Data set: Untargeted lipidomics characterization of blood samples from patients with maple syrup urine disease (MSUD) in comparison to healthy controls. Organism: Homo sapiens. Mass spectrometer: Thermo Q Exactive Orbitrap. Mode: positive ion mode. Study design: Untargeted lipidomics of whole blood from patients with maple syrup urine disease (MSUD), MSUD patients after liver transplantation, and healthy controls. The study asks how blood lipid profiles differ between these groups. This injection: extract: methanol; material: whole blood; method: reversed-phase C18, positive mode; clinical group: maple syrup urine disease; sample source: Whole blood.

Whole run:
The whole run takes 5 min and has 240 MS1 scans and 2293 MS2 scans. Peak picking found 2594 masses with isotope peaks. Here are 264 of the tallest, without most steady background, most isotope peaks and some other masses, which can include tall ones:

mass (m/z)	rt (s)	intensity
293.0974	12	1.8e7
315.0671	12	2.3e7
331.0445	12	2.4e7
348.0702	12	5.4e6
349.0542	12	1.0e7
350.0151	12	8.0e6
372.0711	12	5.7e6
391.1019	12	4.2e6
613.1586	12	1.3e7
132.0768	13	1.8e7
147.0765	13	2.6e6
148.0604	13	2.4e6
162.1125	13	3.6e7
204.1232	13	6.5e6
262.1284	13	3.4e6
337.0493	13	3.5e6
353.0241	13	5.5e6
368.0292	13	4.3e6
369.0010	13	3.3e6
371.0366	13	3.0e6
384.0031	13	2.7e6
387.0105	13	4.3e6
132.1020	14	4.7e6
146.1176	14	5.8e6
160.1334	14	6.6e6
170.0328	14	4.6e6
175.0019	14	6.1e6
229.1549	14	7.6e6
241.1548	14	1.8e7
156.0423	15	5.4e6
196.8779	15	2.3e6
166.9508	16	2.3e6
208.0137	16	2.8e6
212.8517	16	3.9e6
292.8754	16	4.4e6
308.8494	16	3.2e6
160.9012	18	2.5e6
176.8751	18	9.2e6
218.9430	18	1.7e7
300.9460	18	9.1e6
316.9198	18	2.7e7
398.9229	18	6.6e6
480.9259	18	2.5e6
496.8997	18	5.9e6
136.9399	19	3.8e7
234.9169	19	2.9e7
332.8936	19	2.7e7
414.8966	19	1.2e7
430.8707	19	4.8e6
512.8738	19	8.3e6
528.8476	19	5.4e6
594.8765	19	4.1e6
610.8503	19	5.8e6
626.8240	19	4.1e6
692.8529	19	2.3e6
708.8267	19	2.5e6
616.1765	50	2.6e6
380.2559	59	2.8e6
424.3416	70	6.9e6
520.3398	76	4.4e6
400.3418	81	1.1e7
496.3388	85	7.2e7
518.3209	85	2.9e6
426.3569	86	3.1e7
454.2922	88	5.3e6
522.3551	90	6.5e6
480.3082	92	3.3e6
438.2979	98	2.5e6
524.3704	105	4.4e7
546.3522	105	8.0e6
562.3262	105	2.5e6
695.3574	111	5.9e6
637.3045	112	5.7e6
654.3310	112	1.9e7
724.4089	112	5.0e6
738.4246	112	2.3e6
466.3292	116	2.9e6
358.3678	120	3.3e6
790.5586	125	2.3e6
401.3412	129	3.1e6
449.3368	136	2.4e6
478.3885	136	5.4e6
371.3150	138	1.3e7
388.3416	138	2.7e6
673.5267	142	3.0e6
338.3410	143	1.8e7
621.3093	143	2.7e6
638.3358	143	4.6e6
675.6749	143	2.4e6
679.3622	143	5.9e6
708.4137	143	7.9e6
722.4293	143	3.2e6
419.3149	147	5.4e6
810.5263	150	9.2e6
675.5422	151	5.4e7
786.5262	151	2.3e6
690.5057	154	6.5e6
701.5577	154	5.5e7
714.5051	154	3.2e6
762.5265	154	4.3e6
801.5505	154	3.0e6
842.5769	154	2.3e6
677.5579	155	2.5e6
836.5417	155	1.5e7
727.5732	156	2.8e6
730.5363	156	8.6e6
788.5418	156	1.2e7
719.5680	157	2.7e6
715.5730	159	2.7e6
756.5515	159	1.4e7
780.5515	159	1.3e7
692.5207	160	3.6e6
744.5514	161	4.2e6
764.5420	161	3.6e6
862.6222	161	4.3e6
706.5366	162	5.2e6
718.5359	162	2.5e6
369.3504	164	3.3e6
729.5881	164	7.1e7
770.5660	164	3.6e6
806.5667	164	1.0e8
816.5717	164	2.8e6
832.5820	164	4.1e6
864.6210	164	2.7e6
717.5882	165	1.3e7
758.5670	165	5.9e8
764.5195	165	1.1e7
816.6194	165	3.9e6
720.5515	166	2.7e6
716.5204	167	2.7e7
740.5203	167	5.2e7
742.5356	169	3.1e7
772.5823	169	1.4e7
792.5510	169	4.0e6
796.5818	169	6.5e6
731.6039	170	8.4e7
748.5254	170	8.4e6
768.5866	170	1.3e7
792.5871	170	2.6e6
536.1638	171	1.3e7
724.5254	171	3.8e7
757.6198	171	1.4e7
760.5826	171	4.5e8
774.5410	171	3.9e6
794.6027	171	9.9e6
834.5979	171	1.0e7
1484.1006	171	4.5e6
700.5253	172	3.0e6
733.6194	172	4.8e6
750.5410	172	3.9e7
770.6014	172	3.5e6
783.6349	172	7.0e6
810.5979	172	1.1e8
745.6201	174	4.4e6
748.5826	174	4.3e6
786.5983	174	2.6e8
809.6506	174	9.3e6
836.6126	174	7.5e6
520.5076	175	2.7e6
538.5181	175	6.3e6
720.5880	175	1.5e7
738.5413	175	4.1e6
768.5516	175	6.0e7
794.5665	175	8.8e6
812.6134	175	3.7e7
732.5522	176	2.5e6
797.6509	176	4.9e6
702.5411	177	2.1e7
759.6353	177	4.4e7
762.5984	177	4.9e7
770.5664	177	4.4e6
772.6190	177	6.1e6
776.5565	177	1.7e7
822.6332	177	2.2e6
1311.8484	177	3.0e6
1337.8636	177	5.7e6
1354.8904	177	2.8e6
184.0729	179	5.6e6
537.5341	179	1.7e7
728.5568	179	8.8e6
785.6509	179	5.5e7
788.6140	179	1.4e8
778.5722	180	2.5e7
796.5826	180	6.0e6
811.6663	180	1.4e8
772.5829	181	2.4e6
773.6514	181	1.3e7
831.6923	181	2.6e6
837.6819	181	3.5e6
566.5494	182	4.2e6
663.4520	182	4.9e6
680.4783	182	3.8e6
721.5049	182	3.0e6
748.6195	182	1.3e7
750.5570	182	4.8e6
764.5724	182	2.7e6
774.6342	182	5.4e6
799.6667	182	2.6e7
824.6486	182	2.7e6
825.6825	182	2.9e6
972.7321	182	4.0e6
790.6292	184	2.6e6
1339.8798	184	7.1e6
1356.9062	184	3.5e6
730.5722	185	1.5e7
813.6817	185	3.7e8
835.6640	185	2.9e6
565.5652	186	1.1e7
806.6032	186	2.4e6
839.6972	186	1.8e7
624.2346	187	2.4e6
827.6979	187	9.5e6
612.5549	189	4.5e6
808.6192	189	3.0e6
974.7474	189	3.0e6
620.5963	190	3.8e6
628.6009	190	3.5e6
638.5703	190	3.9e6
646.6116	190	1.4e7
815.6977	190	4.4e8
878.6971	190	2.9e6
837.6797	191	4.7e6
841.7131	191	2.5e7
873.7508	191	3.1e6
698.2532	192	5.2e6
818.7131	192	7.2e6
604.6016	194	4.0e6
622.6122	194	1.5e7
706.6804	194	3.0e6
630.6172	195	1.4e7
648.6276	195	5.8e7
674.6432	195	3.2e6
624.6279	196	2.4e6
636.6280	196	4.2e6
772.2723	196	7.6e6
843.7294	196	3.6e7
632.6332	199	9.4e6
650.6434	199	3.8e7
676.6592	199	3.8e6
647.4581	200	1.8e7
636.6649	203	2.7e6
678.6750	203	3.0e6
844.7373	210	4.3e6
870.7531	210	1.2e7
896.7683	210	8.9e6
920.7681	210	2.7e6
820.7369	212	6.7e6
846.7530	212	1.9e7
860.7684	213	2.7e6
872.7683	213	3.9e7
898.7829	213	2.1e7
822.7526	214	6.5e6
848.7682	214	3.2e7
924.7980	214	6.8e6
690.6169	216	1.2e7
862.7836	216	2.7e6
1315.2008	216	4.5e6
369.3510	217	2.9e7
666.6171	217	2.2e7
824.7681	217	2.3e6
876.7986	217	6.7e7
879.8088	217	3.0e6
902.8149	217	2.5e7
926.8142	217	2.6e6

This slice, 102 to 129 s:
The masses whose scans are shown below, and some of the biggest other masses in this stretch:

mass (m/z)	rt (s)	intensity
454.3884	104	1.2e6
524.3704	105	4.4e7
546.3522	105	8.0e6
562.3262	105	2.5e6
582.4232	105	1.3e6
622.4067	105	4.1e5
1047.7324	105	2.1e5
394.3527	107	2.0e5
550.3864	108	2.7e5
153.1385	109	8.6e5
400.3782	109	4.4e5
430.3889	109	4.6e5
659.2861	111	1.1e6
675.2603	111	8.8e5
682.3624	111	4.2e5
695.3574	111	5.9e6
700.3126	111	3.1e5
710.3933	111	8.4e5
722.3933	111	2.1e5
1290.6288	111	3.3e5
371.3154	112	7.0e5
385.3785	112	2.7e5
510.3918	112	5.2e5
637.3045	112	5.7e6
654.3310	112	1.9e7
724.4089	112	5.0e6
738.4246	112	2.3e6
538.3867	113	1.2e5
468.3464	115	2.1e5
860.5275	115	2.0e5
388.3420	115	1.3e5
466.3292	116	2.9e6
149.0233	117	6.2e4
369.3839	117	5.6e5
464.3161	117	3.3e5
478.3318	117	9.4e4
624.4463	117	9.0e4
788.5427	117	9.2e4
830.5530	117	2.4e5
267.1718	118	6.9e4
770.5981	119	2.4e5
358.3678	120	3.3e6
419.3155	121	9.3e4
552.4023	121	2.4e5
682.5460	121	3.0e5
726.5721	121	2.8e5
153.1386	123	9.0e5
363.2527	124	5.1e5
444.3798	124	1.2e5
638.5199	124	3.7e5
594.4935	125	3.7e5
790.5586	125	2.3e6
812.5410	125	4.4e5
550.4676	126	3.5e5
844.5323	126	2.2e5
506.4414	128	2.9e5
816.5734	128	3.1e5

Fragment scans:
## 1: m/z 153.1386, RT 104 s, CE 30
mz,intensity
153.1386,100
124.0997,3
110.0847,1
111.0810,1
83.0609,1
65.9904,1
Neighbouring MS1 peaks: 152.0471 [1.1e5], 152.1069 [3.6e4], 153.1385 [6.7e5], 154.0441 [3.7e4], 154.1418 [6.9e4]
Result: The ion is C9H17N2+. Confidence 0.92.
Peak assignments:
  m/z 83.0609 C4H7N2+ loss of C5H10
  m/z 153.1386 precursor

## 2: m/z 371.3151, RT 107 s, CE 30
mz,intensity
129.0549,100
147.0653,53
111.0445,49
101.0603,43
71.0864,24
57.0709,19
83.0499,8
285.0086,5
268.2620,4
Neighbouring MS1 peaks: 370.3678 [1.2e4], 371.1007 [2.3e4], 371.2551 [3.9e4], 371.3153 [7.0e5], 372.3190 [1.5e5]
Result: Level 2: Di(2-ethylhexyl) adipate | C22H42O4 | [M+H]+ | CCCCC(CC)COC(=O)CCCCC(=O)OCC(CC)CCCC. (Lipids and lipid-like molecules / Fatty Acyls).
Peak assignments:
  m/z 57.0709 C4H9+ (piece *CCCC)
  m/z 71.0864 C5H11+
  m/z 83.0499 C5H7O+
  m/z 101.0603 C5H9O2+
  m/z 111.0445 C6H7O2+
  m/z 129.0549 C6H9O3+
  m/z 147.0653 C6H11O4+

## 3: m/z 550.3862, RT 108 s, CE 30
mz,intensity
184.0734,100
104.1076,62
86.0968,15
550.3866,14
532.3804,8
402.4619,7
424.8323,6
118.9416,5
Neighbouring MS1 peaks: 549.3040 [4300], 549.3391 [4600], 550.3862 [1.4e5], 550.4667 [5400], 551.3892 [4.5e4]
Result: LPC 20:1, C28H56NO7P, [M+H]+; lysophosphatidylcholine by its class-specific fragments.
Peak assignments:
  m/z 86.0968 C5H12N+
  m/z 104.1076 C5H14NO+
  m/z 184.0734 C5H15NO4P+
  m/z 532.3804 C28H55NO6P+ loss of H2O
  m/z 550.3866 precursor

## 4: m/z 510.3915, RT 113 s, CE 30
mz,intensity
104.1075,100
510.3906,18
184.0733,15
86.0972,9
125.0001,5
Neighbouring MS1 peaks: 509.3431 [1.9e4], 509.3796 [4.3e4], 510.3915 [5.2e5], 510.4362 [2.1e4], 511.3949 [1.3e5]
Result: C26H56NO6P, seen as [M+H]+: LPC O-18:0. Class: ether lysophosphatidylcholine.
Peak assignments:
  m/z 86.0972 C5H12N+
  m/z 104.1075 C5H14NO+
  m/z 125.0001 C2H6O4P+
  m/z 184.0733 C5H15NO4P+
  m/z 510.3906 precursor

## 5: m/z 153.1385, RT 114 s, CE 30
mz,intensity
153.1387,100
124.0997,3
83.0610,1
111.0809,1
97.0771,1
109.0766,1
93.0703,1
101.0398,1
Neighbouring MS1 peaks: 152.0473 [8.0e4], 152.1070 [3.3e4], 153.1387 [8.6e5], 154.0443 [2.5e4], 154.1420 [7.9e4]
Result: The ion is C9H17N2+. Confidence 0.97.
Peak assignments:
  m/z 83.0610 C4H7N2+ loss of C5H10
  m/z 93.0703 C7H9+ loss of C2H8N2
  m/z 97.0771 C5H9N2+ loss of C4H8
  m/z 109.0766 C6H9N2+ loss of C3H8
  m/z 153.1387 precursor

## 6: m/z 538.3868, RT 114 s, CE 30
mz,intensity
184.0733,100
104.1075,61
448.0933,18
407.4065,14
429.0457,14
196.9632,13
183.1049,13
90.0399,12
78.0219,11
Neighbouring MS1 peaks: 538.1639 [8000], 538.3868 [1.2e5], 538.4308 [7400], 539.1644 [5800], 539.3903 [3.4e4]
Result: Lipid: LPC 19:0 (C27H56NO7P, [M+H]+).
Peak assignments:
  m/z 104.1075 C5H14NO+
  m/z 183.1049 C13H13N+•
  m/z 184.0733 C5H15NO4P+

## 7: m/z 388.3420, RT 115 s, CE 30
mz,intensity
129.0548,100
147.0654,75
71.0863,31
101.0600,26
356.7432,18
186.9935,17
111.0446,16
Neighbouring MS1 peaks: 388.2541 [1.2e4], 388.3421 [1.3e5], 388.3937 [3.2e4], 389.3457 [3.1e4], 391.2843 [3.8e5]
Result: Di(2-ethylhexyl) adipate, CCCCC(CC)COC(=O)CCCCC(=O)OCC(CC)CCCC; C22H42O4, [M+NH4]+. No standard was run. Confidence 0.92. Likely class: Fatty Acyls.
Structure candidates for C22H42O4 [M+NH4]+, most likely first:
  92% Di(2-ethylhexyl) adipate, CCCCC(CC)COC(=O)CCCCC(=O)OCC(CC)CCCC
  8% not listed
Peak assignments:
  m/z 71.0863 C5H11+
  m/z 101.0600 C5H9O2+
  m/z 111.0446 C6H7O2+
  m/z 129.0548 C6H9O3+
  m/z 147.0654 C6H11O4+

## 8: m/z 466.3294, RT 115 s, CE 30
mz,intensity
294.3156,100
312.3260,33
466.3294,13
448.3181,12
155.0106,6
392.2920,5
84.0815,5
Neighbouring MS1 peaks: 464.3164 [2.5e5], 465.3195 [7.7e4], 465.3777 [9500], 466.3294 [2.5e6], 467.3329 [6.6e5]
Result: C23H49NO6P+; most likely C23H48NO6P as [M+H]+. No structure assigned. Confidence 0.97. Likely class: Glycerophospholipids.
Peak assignments:
  m/z 84.0815 C5H10N+
  m/z 155.0106 C3H8O5P+
  m/z 294.3156 C20H40N+
  m/z 312.3260 C20H42NO+
  m/z 466.3294 precursor

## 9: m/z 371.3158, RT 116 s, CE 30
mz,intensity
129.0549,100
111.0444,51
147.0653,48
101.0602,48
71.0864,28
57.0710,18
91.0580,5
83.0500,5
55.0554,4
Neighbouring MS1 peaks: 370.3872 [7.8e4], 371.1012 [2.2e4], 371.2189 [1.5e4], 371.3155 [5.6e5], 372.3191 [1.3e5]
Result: Putatively Di(2-ethylhexyl) adipate (C22H42O4, [M+H]+): CCCCC(CC)COC(=O)CCCCC(=O)OCC(CC)CCCC. Belongs to Lipids and lipid-like molecules > Fatty Acyls.
Peak assignments:
  m/z 55.0554 C4H7+
  m/z 57.0710 C4H9+ (piece *CCCC)
  m/z 71.0864 C5H11+
  m/z 83.0500 C5H7O+
  m/z 101.0602 C5H9O2+
  m/z 111.0444 C6H7O2+
  m/z 129.0549 C6H9O3+
  m/z 147.0653 C6H11O4+

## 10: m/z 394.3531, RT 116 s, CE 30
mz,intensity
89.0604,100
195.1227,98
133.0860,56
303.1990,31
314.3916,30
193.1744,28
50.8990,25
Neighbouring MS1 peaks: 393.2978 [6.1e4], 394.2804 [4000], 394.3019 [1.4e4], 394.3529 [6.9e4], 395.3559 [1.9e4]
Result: C21H48NO5+; most likely C21H44O5 as [M+NH4]+. No structure assigned. Confidence 0.93. Likely class: Organooxygen compounds.
Structure candidates for C21H44O5 [M+NH4]+, most likely first:
  13% 2-[2-[2-(2-tridecoxyethoxy)ethoxy]ethoxy]ethanol, CCCCCCCCCCCCCOCCOCCOCCOCCO
  6% 2-[2-[2-(2-tridecan-7-yloxyethoxy)ethoxy]ethoxy]ethanol, CCCCCCC(CCCCCC)OCCOCCOCCOCCO
  4% CCCCCCCCCCCC(C)OCCOCCOCCOCCO (in silico)
  77% not listed
Peak assignments:
  m/z 195.1227 C8H19O5+

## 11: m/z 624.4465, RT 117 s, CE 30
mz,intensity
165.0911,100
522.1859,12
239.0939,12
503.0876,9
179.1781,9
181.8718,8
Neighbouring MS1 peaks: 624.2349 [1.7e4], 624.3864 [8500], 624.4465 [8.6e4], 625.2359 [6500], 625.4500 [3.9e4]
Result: C35H62NO8+; most likely C35H58O8 as [M+NH4]+. No structure assigned. Confidence 0.93. Likely class: Prenol lipids. This scan alone may not settle the call.
Structure candidates for C35H58O8 [M+NH4]+, most likely first:
  19% Cc1c(C)c2c(c(C)c1OC1OC(C(=O)O)C(O)C(O)C1O)CCC(C)(CCCC(C)CCCC(C)CCCC(C)C)O2 (in silico)
  81% not listed
Peak assignments:
  m/z 165.0911 C10H13O2+
  m/z 239.0939 C15H13NO2+•

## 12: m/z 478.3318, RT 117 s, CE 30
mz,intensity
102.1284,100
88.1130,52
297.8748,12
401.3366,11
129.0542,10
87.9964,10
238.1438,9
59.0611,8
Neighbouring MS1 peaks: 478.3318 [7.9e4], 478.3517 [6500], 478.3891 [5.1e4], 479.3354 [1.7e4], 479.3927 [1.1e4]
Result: The ion is C31H44NO3+. Possibly formed in the source. Confidence 0.92.
Peak assignments:
  m/z 88.1130 C5H14N+
  m/z 102.1284 C6H16N+
  m/z 238.1438 C13H20NO3+

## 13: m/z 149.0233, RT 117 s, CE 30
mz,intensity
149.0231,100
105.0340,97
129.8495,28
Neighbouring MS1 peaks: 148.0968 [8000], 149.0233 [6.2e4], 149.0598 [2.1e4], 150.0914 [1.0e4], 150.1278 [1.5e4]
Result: Tentative composition C8H5O3+. This scan alone may not settle the call. Confidence 0.75.
Peak assignments:
  m/z 105.0340 C7H5O+ loss of CO2
  m/z 149.0231 precursor

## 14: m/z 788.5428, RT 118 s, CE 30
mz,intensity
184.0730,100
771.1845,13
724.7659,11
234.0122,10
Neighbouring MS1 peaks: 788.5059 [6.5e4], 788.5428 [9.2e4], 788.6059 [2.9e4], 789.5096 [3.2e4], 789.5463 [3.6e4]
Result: The ion is C42H79NO10P+. Confidence 0.92. Likely class: Glycerophospholipids.

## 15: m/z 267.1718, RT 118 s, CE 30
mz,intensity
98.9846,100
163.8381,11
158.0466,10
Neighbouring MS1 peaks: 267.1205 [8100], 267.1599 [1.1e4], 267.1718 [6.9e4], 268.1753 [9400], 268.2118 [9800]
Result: The ion is C12H28O4P+. Confidence 1.00. Likely class: Organic phosphoric acids and derivatives.
Structure candidates for C12H27O4P [M+H]+, most likely first:
  33% Tributyl phosphate, CCCCOP(=O)(OCCCC)OCCCC
  6% Triisobutyl phosphate, CC(C)COP(=O)(OCC(C)C)OCC(C)C
  61% not listed
Peak assignments:
  m/z 98.9846 H4O4P+

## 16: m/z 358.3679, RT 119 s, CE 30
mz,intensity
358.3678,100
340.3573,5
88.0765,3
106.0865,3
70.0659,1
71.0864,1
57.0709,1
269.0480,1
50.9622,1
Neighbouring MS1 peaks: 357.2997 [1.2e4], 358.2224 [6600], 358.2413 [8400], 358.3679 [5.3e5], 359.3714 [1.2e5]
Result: The ion is C22H48NO2+. Confidence 1.00.
Peak assignments:
  m/z 57.0709 C4H9+
  m/z 71.0864 C5H11+
  m/z 340.3573 C22H46NO+ loss of H2O
  m/z 358.3678 precursor

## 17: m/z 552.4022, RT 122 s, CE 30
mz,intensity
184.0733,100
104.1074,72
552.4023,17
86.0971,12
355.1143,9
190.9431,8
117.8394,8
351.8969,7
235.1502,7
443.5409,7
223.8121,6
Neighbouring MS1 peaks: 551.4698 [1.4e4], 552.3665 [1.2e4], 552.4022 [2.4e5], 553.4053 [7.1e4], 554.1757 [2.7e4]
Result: Fragments are those of a lysophosphatidylcholine. Mass fits LPC 20:0, C28H58NO7P, as [M+H]+.
Peak assignments:
  m/z 86.0971 C5H12N+
  m/z 104.1074 C5H14NO+
  m/z 184.0733 C5H15NO4P+
  m/z 235.1502 C18H19+
  m/z 552.4023 precursor

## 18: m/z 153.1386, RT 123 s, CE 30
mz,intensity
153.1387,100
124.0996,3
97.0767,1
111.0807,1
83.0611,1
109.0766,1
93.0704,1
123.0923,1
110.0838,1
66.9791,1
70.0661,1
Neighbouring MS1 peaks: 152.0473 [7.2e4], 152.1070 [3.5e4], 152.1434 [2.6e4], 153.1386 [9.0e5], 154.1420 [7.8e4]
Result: The ion is C9H17N2+. Confidence 0.97.
Peak assignments:
  m/z 70.0661 C4H8N+ loss of C5H9N
  m/z 83.0611 C4H7N2+ loss of C5H10
  m/z 93.0704 C7H9+ loss of C2H8N2
  m/z 97.0767 C5H9N2+ loss of C4H8
  m/z 109.0766 C6H9N2+ loss of C3H8
  m/z 123.0923 C7H11N2+ loss of C2H6
  m/z 153.1387 precursor

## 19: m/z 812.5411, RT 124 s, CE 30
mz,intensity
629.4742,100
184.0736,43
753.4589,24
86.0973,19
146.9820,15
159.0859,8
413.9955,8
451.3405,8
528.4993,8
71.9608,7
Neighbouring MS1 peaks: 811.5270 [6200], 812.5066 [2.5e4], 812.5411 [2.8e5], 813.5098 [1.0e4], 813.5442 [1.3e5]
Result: The ion is C42H80NNaO10P+. Confidence 0.97. Likely class: Glycerophospholipids. This ion alone may not settle the call.
Peak assignments:
  m/z 86.0973 C5H12N+
  m/z 146.9820 C2H5NaO4P+
  m/z 451.3405 C25H48NaO5+
  m/z 528.4993 C32H66NO4+
  m/z 629.4742 C39H66O4P+

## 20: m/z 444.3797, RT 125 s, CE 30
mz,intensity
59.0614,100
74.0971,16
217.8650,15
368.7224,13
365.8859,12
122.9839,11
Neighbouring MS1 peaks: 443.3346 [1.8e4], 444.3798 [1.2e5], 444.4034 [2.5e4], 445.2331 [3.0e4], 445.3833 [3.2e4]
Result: Ranked ion formulas (unconfirmed): C24H50N3O4+, score 0.15.

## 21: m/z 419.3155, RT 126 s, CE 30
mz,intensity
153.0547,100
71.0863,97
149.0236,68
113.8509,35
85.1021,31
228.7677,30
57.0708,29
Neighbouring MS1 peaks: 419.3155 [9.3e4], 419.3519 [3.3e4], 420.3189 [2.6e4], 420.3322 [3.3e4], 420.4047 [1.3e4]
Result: C26H43O4+; most likely C26H42O4 as [M+H]+. No structure assigned. Confidence 0.95. Likely class: Benzene and substituted derivatives.
Structure candidates for C26H42O4 [M+H]+, most likely first:
  17% Diisononyl phthalate, CC(C)CCCCCCOC(=O)c1ccccc1C(=O)OCCCCCCC(C)C
  4% Dinonyl phthalate, CCCCCCCCCOC(=O)c1ccccc1C(=O)OCCCCCCCCC
  4% Octyl decyl phthalate, CCCCCCCCCCOC(=O)c1ccccc1C(=O)OCCCCCCCC
  75% not listed
Peak assignments:
  m/z 57.0708 C4H9+
  m/z 71.0863 C5H11+
  m/z 85.1021 C6H13+
  m/z 149.0236 C8H5O3+
  m/z 153.0547 C8H9O3+

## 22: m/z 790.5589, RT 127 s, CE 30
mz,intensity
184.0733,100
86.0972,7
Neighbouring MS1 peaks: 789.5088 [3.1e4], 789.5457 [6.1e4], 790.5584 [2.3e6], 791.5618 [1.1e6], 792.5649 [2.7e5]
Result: The ion is C42H81NO10P+. Confidence 0.99. Likely class: Glycerophospholipids.
Peak assignments:
  m/z 86.0972 C5H12N+
  m/z 184.0733 C5H15NO4P+

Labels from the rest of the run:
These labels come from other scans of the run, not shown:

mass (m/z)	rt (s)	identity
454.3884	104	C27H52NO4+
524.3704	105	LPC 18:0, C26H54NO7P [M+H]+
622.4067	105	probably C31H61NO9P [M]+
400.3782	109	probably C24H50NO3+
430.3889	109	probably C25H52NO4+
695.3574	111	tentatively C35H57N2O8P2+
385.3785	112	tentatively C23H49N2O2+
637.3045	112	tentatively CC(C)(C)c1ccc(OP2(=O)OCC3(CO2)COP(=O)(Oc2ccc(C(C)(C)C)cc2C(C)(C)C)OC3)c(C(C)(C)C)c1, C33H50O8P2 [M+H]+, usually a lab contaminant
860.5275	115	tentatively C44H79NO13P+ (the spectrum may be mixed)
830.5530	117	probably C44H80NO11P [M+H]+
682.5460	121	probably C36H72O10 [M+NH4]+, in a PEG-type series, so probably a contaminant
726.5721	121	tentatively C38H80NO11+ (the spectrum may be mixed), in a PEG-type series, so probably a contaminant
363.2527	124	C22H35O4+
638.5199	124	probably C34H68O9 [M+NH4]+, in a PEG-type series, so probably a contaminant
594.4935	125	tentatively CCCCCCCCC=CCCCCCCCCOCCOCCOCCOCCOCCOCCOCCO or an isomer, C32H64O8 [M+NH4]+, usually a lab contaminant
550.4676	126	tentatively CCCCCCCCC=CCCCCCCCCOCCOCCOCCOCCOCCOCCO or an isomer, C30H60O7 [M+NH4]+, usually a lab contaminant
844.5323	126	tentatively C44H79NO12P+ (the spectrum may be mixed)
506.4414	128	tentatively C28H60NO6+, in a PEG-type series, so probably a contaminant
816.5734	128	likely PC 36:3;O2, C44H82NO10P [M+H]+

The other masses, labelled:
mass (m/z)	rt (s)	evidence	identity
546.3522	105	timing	probably [M+Na]+ of the molecule that gives 524.3704 (LPC 18:0)
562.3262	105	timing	probably [M+K]+ of the molecule that gives 524.3704 (LPC 18:0)
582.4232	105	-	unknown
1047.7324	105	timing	probably [2M+H]+ of the molecule that gives 524.3704 (LPC 18:0)
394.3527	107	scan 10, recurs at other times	probably C21H44O5 [M+NH4]+ (perhaps background, or a peak's tail)
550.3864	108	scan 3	LPC 20:1, C28H56NO7P [M+H]+
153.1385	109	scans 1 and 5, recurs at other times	C9H17N2+ (perhaps background, or a peak's tail)
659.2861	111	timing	probably [M+Na]+ of the molecule that gives 637.3045 (C33H50O8P2), usually a lab contaminant
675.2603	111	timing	probably [M+K]+ of the molecule that gives 637.3045 (C33H50O8P2), usually a lab contaminant
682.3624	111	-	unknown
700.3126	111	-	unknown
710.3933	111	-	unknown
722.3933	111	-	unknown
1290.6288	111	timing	probably [2M+NH4]+ of the molecule that gives 637.3045 (C33H50O8P2), usually a lab contaminant
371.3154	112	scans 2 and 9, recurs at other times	putatively Di(2-ethylhexyl) adipate, C22H42O4 [M+H]+, usually a lab contaminant (perhaps background, or a peak's tail)
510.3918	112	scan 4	putatively LPC O-18:0, C26H56NO6P [M+H]+
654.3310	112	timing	probably [M+NH4]+ of the molecule that gives 637.3045 (C33H50O8P2), usually a lab contaminant
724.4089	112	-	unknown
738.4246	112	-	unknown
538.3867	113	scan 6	LPC 19:0, C27H56NO7P [M+H]+
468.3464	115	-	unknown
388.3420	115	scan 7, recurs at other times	Di(2-ethylhexyl) adipate, C22H42O4 [M+NH4]+, usually a lab contaminant (perhaps background, or a peak's tail)
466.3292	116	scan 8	probably C23H48NO6P [M+H]+
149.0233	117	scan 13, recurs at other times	tentatively C8H5O3+ (perhaps background, or a peak's tail)
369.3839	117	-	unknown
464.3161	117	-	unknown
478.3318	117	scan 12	probably C31H44NO3+
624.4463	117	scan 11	probably C35H58O8 [M+NH4]+
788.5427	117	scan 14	C42H79NO10P+
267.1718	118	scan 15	C12H28O4P+
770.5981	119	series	probably a PEG-type polymer or detergent, in a series with steps of C2H4O
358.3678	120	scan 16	C22H48NO2+
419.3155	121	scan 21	probably C26H42O4 [M+H]+
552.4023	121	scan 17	LPC 20:0, C28H58NO7P [M+H]+
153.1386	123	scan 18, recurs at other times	C9H17N2+ (perhaps background, or a peak's tail)
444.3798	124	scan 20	unknown
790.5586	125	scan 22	C42H81NO10P+
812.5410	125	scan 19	probably C42H80NNaO10P+

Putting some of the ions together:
- At 105 s, 4 masses probably come from one molecule, LPC 18:0 (C26H54NO7P): 524.3704 [M+H]+, 546.3522 [M+Na]+, 562.3262 [M+K]+ and 1047.7324 [2M+H]+.
- At 112 s, 5 masses probably come from one molecule, tentatively CC(C)(C)c1ccc(OP2(=O)OCC3(CO2)COP(=O)(Oc2ccc(C(C)(C)C)cc2C(C)(C)C)OC3)c(C(C)(C)C)c1 (C33H50O8P2), usually a lab contaminant: 637.3045 [M+H]+, 659.2861 [M+Na]+, 654.3310 [M+NH4]+, 675.2603 [M+K]+ and 1290.6288 [2M+NH4]+.